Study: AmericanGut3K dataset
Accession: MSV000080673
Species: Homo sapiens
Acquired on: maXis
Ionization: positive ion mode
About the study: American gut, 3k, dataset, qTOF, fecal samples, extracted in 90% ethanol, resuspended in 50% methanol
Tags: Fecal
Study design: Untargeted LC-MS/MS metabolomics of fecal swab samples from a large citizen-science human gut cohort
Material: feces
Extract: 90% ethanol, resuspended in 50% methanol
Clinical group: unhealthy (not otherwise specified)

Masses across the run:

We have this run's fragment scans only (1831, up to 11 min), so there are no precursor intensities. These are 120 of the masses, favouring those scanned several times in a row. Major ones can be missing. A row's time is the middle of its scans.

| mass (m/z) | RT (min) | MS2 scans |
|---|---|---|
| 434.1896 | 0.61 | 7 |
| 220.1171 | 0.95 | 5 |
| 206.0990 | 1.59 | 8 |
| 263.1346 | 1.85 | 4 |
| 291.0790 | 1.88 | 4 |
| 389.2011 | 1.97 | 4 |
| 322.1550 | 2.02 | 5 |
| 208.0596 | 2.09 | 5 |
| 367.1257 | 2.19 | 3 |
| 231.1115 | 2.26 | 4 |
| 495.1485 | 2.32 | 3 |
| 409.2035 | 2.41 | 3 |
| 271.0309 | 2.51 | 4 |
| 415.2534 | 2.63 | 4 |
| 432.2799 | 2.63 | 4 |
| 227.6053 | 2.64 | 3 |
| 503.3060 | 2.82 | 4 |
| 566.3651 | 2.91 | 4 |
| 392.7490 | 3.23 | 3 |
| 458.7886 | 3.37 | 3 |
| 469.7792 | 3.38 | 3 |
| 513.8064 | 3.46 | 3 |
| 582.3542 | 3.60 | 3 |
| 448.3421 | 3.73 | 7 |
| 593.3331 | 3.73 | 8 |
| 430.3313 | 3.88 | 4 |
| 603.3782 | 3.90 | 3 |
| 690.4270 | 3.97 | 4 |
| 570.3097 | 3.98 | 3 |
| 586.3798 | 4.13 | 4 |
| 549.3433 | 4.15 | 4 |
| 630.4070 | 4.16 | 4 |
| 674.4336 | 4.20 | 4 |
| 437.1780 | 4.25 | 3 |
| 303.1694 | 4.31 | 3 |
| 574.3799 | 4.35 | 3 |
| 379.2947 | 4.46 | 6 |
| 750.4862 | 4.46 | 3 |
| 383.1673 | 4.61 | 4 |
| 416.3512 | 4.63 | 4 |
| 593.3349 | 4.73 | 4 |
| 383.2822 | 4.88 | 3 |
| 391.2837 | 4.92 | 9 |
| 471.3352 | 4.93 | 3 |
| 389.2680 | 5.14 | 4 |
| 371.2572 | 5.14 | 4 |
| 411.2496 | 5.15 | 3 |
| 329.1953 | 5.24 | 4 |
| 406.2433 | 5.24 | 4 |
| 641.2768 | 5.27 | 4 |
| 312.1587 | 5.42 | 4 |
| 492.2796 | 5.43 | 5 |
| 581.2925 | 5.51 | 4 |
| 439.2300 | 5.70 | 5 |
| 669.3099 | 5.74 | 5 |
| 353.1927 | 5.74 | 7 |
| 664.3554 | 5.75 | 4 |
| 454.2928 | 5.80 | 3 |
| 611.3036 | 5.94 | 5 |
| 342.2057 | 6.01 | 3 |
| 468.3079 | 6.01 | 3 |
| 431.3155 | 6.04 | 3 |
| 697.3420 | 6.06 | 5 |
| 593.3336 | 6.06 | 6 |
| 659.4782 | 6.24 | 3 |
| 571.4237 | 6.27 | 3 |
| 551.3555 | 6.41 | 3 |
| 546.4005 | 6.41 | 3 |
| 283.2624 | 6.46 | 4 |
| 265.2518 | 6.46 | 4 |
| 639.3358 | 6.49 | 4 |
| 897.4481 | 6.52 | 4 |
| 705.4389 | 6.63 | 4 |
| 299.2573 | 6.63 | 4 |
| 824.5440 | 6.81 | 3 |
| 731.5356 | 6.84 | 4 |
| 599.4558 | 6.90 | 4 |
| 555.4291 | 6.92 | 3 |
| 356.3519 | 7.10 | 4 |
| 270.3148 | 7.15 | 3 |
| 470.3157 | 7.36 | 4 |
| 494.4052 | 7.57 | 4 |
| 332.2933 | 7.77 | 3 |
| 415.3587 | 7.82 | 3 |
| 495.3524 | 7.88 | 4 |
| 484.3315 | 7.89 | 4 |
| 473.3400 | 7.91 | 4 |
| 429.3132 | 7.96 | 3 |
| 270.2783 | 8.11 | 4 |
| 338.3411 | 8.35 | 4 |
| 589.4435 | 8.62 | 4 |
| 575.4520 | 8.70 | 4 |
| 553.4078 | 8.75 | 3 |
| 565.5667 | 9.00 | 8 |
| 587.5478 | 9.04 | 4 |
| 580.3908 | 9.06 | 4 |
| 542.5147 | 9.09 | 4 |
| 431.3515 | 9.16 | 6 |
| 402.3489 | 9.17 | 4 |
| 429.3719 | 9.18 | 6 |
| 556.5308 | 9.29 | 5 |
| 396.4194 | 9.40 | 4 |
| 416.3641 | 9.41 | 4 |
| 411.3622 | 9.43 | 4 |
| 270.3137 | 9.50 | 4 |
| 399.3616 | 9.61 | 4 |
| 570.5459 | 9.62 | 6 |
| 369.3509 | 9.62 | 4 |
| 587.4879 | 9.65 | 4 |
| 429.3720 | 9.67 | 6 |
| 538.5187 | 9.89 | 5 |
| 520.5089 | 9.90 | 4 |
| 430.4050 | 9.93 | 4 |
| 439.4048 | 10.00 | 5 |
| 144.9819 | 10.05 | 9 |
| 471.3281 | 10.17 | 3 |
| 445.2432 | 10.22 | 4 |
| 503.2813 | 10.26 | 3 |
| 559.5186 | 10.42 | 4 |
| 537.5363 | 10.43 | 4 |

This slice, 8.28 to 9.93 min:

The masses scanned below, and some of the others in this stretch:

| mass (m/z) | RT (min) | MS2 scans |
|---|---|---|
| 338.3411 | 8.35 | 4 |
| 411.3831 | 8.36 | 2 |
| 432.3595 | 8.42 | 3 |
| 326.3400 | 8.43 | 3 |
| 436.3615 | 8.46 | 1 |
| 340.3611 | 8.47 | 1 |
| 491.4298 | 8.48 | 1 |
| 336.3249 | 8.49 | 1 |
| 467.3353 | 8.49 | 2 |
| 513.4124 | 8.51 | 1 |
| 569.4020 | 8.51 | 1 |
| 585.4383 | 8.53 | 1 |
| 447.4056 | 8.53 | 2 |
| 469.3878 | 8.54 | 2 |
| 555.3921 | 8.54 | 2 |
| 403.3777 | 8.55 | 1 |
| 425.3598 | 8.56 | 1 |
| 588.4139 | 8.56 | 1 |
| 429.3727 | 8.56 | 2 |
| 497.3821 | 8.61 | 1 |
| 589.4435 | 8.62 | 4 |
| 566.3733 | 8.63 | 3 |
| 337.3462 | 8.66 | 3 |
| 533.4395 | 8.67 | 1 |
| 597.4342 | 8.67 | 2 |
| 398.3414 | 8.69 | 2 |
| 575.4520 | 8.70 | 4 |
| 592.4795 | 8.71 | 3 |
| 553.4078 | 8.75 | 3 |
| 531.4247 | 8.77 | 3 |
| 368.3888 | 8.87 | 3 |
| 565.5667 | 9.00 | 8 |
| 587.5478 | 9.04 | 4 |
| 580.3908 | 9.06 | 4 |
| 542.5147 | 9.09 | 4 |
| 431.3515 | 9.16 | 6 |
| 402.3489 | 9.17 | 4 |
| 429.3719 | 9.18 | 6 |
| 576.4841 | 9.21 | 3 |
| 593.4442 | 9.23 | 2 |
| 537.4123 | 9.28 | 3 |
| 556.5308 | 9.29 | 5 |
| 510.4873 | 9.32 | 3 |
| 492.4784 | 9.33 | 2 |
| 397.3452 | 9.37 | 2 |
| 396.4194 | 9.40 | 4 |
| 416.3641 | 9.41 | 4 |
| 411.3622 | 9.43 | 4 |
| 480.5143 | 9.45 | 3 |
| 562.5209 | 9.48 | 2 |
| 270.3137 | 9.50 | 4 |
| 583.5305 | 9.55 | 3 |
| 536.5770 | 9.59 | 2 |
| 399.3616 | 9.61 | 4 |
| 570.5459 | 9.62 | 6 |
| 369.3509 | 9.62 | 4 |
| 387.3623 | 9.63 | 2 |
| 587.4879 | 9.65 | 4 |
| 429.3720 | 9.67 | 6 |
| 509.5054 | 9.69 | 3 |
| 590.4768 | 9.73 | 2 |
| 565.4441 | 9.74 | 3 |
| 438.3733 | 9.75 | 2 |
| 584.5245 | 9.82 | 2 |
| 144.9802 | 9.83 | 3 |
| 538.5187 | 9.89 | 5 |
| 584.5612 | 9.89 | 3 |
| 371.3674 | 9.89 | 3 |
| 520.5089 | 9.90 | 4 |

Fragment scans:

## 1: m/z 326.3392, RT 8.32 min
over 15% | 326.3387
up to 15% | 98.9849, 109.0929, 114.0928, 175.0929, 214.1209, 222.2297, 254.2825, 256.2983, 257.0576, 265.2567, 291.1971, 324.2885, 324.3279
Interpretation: Best ion formula, uncertain: C21H44NO+. This scan alone may not settle the call.

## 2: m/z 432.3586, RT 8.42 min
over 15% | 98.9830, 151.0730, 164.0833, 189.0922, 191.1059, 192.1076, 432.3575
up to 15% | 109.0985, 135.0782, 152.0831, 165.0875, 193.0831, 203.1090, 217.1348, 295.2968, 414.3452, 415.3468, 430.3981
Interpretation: Tentative formulas, best first: C26H46N3O2+, score 0.52; C24H51NO3P+, score 0.22. The first would be C26H45N3O2 as [M+H]+. Assuming C26H46N3O2+: fragment formulas: 414.3452 C26H44N3O+, 191.1059 C12H15O2+. Precursor loses H2O to 414.3452.

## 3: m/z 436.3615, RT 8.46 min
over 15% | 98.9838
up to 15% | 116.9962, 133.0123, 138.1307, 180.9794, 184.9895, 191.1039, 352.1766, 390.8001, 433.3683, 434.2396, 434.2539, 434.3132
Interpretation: Best ion formula, uncertain: C24H52O4P+. What was isolated is the M+1 isotope of that ion.

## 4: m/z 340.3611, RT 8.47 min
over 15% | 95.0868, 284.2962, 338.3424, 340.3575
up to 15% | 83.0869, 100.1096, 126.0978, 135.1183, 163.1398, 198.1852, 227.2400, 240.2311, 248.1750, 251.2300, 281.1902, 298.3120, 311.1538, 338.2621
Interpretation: Precursor loses C3H6 to 298.3120, C4H8 to 284.2962.

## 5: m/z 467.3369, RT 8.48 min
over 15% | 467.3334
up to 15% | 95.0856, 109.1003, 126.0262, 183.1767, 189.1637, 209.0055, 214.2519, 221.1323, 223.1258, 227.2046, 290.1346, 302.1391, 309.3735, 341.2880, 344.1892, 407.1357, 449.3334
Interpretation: Best ion formula, uncertain: C27H47O6+.

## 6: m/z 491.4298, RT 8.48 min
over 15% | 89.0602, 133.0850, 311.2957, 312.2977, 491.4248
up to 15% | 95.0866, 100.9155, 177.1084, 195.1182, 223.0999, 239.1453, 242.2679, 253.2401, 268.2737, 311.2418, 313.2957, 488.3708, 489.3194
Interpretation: Composition C28H59O6+; not identified further. This scan alone may not settle the call. Much of the strong signal is not assigned to this ion.

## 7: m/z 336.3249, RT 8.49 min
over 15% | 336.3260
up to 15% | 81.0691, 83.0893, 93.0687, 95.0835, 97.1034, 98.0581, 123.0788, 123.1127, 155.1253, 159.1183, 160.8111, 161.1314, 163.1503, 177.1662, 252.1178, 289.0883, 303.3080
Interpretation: Best ion formula, uncertain: C22H42NO+. This scan alone may not settle the call.

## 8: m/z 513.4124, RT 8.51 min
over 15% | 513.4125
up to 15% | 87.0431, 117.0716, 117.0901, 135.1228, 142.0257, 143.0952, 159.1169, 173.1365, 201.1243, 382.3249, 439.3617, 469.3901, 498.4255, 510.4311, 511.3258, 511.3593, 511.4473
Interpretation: Best ion formula, uncertain: C28H58NaO6+. Another ion of the same compound would help confirm this.

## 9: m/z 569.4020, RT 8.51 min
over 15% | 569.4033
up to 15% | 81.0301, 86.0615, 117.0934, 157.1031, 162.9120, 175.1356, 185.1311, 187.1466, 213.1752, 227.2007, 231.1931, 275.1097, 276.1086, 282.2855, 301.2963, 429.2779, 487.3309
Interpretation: Best ion formula, uncertain: C30H58NaO8+. This scan alone may not settle the call.

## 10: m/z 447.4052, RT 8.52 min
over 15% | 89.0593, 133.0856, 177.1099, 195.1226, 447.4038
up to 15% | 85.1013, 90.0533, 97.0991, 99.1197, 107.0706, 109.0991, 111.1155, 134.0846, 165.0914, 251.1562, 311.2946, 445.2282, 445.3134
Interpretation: Ion C26H55O5+, likely [M+H]+ of C26H54O5; structure open.
Peak formulas, by exact mass: 85.1013: C6H13+; 107.0706: C4H11O3+; 111.1155: C8H15+; 195.1226: C8H19O5+; 447.4038: C26H55O5+ (precursor)
Structure candidates for C26H54O5 [M+H]+, most likely first: 2-[2-[2-(2-octadecoxyethoxy)ethoxy]ethoxy]ethanol, CCCCCCCCCCCCCCCCCCOCCOCCOCCOCCO: 49%; something else: 51%

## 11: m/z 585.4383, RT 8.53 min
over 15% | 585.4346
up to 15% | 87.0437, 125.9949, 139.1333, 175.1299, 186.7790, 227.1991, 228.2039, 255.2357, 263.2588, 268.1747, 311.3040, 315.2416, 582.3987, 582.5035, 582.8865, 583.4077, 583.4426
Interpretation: Best ion formula, uncertain: C33H61O8+. This scan alone may not settle the call.

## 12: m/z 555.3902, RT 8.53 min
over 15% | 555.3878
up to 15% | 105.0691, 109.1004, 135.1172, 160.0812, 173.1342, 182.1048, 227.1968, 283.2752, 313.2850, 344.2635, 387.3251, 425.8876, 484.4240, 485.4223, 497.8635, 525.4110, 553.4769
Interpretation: Best ion formula, uncertain: C29H56NaO8+. Another ion of the same compound would help confirm this.

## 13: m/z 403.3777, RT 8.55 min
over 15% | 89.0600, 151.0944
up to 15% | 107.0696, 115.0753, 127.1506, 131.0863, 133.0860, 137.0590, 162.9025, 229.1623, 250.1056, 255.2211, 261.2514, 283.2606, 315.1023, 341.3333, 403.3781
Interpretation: Composition C24H51O4+; not identified further. This scan alone may not settle the call. Much of the strong signal is not assigned to this ion.

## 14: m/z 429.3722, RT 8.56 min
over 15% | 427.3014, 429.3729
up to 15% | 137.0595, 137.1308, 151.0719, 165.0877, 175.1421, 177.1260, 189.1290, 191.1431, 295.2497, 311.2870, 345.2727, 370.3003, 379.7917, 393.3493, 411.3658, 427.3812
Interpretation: Best ion formula, uncertain: C29H49O2+.

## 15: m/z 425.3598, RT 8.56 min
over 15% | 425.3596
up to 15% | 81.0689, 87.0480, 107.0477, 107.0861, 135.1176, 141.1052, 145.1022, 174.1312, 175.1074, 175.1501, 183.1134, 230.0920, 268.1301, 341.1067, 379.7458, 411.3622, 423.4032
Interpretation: Best ion formula, uncertain: C26H49O4+. This scan alone may not settle the call.

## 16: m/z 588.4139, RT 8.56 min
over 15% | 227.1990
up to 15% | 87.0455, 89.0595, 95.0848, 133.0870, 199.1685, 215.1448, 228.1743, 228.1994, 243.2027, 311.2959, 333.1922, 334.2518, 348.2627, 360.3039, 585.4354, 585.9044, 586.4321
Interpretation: Best ion formula, uncertain: C31H58NO9+. This scan alone may not settle the call.
Peak formulas, by exact mass: 95.0848: C7H11+; 199.1685: C12H23O2+; 227.1990: C14H27O2+; 228.1743: C16H22N+

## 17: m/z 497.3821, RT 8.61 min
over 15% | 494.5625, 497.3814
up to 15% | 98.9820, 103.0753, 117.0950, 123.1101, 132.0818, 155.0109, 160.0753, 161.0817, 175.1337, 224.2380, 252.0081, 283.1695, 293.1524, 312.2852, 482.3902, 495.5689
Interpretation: By mass alone: 103.0753 C5H11O2+.

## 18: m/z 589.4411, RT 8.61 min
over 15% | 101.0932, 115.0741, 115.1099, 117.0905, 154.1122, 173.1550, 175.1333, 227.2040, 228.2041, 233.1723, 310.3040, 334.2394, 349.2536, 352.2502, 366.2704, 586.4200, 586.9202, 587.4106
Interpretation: Not annotated.

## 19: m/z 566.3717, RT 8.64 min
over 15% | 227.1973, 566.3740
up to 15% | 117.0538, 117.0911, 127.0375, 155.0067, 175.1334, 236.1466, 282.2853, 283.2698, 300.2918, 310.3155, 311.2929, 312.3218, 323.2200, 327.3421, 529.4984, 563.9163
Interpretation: By mass alone: 117.0911 C6H13O2+, 117.0538 C5H9O3+.

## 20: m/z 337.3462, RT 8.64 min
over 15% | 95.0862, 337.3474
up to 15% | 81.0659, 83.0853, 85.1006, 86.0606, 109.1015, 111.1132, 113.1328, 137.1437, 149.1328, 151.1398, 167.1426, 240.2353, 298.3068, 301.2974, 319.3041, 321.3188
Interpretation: Best ion formula, uncertain: C23H45O+. This scan alone may not settle the call.

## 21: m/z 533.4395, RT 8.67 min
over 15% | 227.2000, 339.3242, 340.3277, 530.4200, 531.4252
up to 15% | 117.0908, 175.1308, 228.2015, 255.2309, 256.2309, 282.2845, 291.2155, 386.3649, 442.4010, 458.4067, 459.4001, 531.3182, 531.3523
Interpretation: Ion C30H61O7+, likely [M+H]+ of C30H60O7; structure open.
Peak formulas, by exact mass: 117.0908: C6H13O2+; 227.2000: C14H27O2+; 291.2155: C15H31O5+; 339.3242: C22H43O2+; 459.4001: C27H55O5+ (loss of C3H6O2)
Structure candidates for C30H60O7 [M+H]+, most likely first: CCCCCCCCCCCCCCCCCCCC(=O)OCCOCCOCCOCCOCCO (in silico): 15%; something else: 85%

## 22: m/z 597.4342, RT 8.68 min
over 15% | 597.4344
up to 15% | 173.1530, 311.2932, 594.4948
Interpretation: Best ion formula, uncertain: C32H62NaO8+. Another ion of the same compound would help confirm this.
Peak formulas, by exact mass: 173.1530: C10H21O2+; 311.2932: C20H39O2+; 597.4344: C32H62NaO8+ (precursor)

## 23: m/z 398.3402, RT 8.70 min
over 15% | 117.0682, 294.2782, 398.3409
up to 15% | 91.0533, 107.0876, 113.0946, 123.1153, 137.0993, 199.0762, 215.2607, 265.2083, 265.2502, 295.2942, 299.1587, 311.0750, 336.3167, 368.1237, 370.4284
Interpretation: Best ion formula, uncertain: C27H44NO+.

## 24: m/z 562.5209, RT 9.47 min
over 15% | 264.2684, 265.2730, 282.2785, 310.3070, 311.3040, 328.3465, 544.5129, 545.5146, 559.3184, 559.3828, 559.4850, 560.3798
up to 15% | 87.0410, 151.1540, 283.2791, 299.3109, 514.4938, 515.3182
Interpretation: [M+H]+ of Cer 18:1;O2/18:2, C36H67NO3 (rule-based lipid annotation). Double-bond positions are not determined.
Peak formulas, by exact mass: 264.2684: C18H34N+; 282.2785: C18H36NO+; 310.3070: C20H40NO+; 514.4938: C35H64NO+ (loss of CH4O2)

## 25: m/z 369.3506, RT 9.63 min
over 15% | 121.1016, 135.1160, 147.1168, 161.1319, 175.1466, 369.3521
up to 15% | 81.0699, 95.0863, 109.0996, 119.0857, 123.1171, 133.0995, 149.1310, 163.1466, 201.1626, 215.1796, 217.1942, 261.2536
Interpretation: Composition C27H45+; not identified further. Possibly formed in the source.
Peak formulas, by exact mass: 81.0699: C6H9+; 119.0857: C9H11+; 121.1016: C9H13+; 123.1171: C9H15+; 135.1160: C10H15+; 147.1168: C11H15+; 149.1310: C11H17+; 161.1319: C12H17+; 163.1466: C12H19+; 175.1466: C13H19+; 201.1626: C15H21+; 215.1796: C16H23+; 217.1942: C16H25+; 369.3521: C27H45+ (precursor)

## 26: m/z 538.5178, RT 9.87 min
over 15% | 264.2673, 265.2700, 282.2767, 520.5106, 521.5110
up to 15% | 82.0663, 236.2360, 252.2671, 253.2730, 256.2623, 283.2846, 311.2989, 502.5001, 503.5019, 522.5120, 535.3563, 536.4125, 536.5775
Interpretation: ceramide; Cer 18:1;O2/16:0; C34H67NO3; [M+H]+.
Peak formulas, by exact mass: 252.2671: C17H34N+; 264.2673: C18H34N+; 282.2767: C18H36NO+

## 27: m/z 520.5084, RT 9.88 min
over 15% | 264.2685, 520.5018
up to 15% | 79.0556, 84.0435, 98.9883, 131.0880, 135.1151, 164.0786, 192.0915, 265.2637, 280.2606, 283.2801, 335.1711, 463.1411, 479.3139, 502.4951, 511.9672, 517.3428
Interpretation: Appears at about the same time as scan 26, and the two masses fit one molecule, C34H67NO3, as [M+H]+ there and [M+H-H2O]+ here. So this ion is probably C34H66NO2+.
Peak formulas, by exact mass: 84.0435: C4H6NO+; 264.2685: C18H34N+; 280.2606: C18H34NO+; 502.4951: C34H64NO+ (loss of H2O); 520.5018: C34H66NO2+ (precursor)

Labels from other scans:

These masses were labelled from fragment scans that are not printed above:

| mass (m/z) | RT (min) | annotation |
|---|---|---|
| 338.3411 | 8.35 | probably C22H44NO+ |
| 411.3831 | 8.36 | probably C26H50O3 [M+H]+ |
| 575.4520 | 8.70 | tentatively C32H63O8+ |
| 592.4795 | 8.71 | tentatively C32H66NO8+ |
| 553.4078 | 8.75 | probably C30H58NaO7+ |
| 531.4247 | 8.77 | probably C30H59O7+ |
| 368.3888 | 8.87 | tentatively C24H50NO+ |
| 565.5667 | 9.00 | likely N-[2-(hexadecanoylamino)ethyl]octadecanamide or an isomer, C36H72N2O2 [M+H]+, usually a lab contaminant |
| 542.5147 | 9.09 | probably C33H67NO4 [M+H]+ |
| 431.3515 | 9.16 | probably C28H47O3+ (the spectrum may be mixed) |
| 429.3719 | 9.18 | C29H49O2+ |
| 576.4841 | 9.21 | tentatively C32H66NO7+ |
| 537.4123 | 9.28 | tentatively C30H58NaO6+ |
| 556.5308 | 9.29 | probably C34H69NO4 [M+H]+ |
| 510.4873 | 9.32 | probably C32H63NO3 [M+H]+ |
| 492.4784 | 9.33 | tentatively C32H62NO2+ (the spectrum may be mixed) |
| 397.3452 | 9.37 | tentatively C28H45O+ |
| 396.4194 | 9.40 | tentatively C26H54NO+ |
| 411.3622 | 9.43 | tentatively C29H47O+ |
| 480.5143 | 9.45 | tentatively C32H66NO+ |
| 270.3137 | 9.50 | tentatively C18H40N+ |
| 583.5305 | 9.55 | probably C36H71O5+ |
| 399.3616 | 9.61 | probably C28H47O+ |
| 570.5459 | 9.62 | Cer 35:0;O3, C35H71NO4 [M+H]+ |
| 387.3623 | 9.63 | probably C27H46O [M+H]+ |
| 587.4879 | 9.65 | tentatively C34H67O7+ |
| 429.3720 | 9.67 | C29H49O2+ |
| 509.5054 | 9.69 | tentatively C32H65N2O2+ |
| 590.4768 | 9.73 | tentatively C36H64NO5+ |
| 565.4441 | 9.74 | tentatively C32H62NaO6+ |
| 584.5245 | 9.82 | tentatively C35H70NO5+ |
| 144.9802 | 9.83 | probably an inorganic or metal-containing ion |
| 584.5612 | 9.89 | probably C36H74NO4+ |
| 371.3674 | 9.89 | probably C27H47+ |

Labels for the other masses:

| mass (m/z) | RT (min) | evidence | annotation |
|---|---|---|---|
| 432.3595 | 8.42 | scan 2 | unknown |
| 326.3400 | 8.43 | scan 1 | tentatively C21H44NO+ |
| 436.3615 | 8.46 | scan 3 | perhaps an isotope peak of C24H52O4P+ |
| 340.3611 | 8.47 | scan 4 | unknown |
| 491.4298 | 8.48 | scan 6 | probably C28H59O6+ (the spectrum may be mixed) |
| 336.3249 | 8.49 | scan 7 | tentatively C22H42NO+ |
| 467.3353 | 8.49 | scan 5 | tentatively C27H47O6+ |
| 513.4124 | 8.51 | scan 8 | tentatively C28H58NaO6+ |
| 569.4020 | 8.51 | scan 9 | tentatively C30H58NaO8+ |
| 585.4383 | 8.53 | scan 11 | tentatively C33H61O8+ |
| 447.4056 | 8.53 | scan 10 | probably C26H54O5 [M+H]+ |
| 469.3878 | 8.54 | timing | probably [M+Na]+ of the molecule that gives 447.4056 (C26H54O5) |
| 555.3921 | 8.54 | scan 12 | tentatively C29H56NaO8+ |
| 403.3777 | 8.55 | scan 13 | probably C24H51O4+ (the spectrum may be mixed) |
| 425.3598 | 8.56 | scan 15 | tentatively C26H49O4+ |
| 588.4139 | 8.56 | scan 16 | tentatively C31H58NO9+ |
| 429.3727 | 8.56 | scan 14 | tentatively C29H49O2+ |
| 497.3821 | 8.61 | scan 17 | unknown |
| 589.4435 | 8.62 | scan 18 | unknown |
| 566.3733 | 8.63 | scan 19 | unknown |
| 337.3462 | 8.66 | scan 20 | tentatively C23H45O+ |
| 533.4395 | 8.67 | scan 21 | probably C30H60O7 [M+H]+ |
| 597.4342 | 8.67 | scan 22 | tentatively C32H62NaO8+ |
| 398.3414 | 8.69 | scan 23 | tentatively C27H44NO+ |
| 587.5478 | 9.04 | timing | probably [M+Na]+ of the molecule that gives 565.5667 (likely N-[2-(hexadecanoylamino)ethyl]octadecanamide or an isomer), usually a lab contaminant |
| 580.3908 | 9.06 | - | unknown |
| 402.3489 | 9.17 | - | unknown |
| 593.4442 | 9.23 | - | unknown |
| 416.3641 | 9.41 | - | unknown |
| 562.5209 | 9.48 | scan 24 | Cer 18:1;O2/18:2, C36H67NO3 [M+H]+ |
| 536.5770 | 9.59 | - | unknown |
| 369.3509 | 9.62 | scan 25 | C27H45+ |
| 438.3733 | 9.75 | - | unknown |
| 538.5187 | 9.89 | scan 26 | Cer 18:1;O2/16:0, C34H67NO3 [M+H]+ |
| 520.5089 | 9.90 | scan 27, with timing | probably [M+H-H2O]+ of the molecule that gives 538.5187 (Cer 18:1;O2/16:0) |

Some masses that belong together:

- At 8.53 min, 2 masses probably come from one molecule, C26H54O5: 447.4056 [M+H]+ and 469.3878 [M+Na]+.
- At 9.00 min, 2 masses probably come from one molecule, likely N-[2-(hexadecanoylamino)ethyl]octadecanamide or an isomer (C36H72N2O2), usually a lab contaminant: 565.5667 [M+H]+ and 587.5478 [M+Na]+.
- At 9.89 min, 2 masses probably come from one molecule, Cer 18:1;O2/16:0 (C34H67NO3): 538.5187 [M+H]+ and 520.5089 [M+H-H2O]+.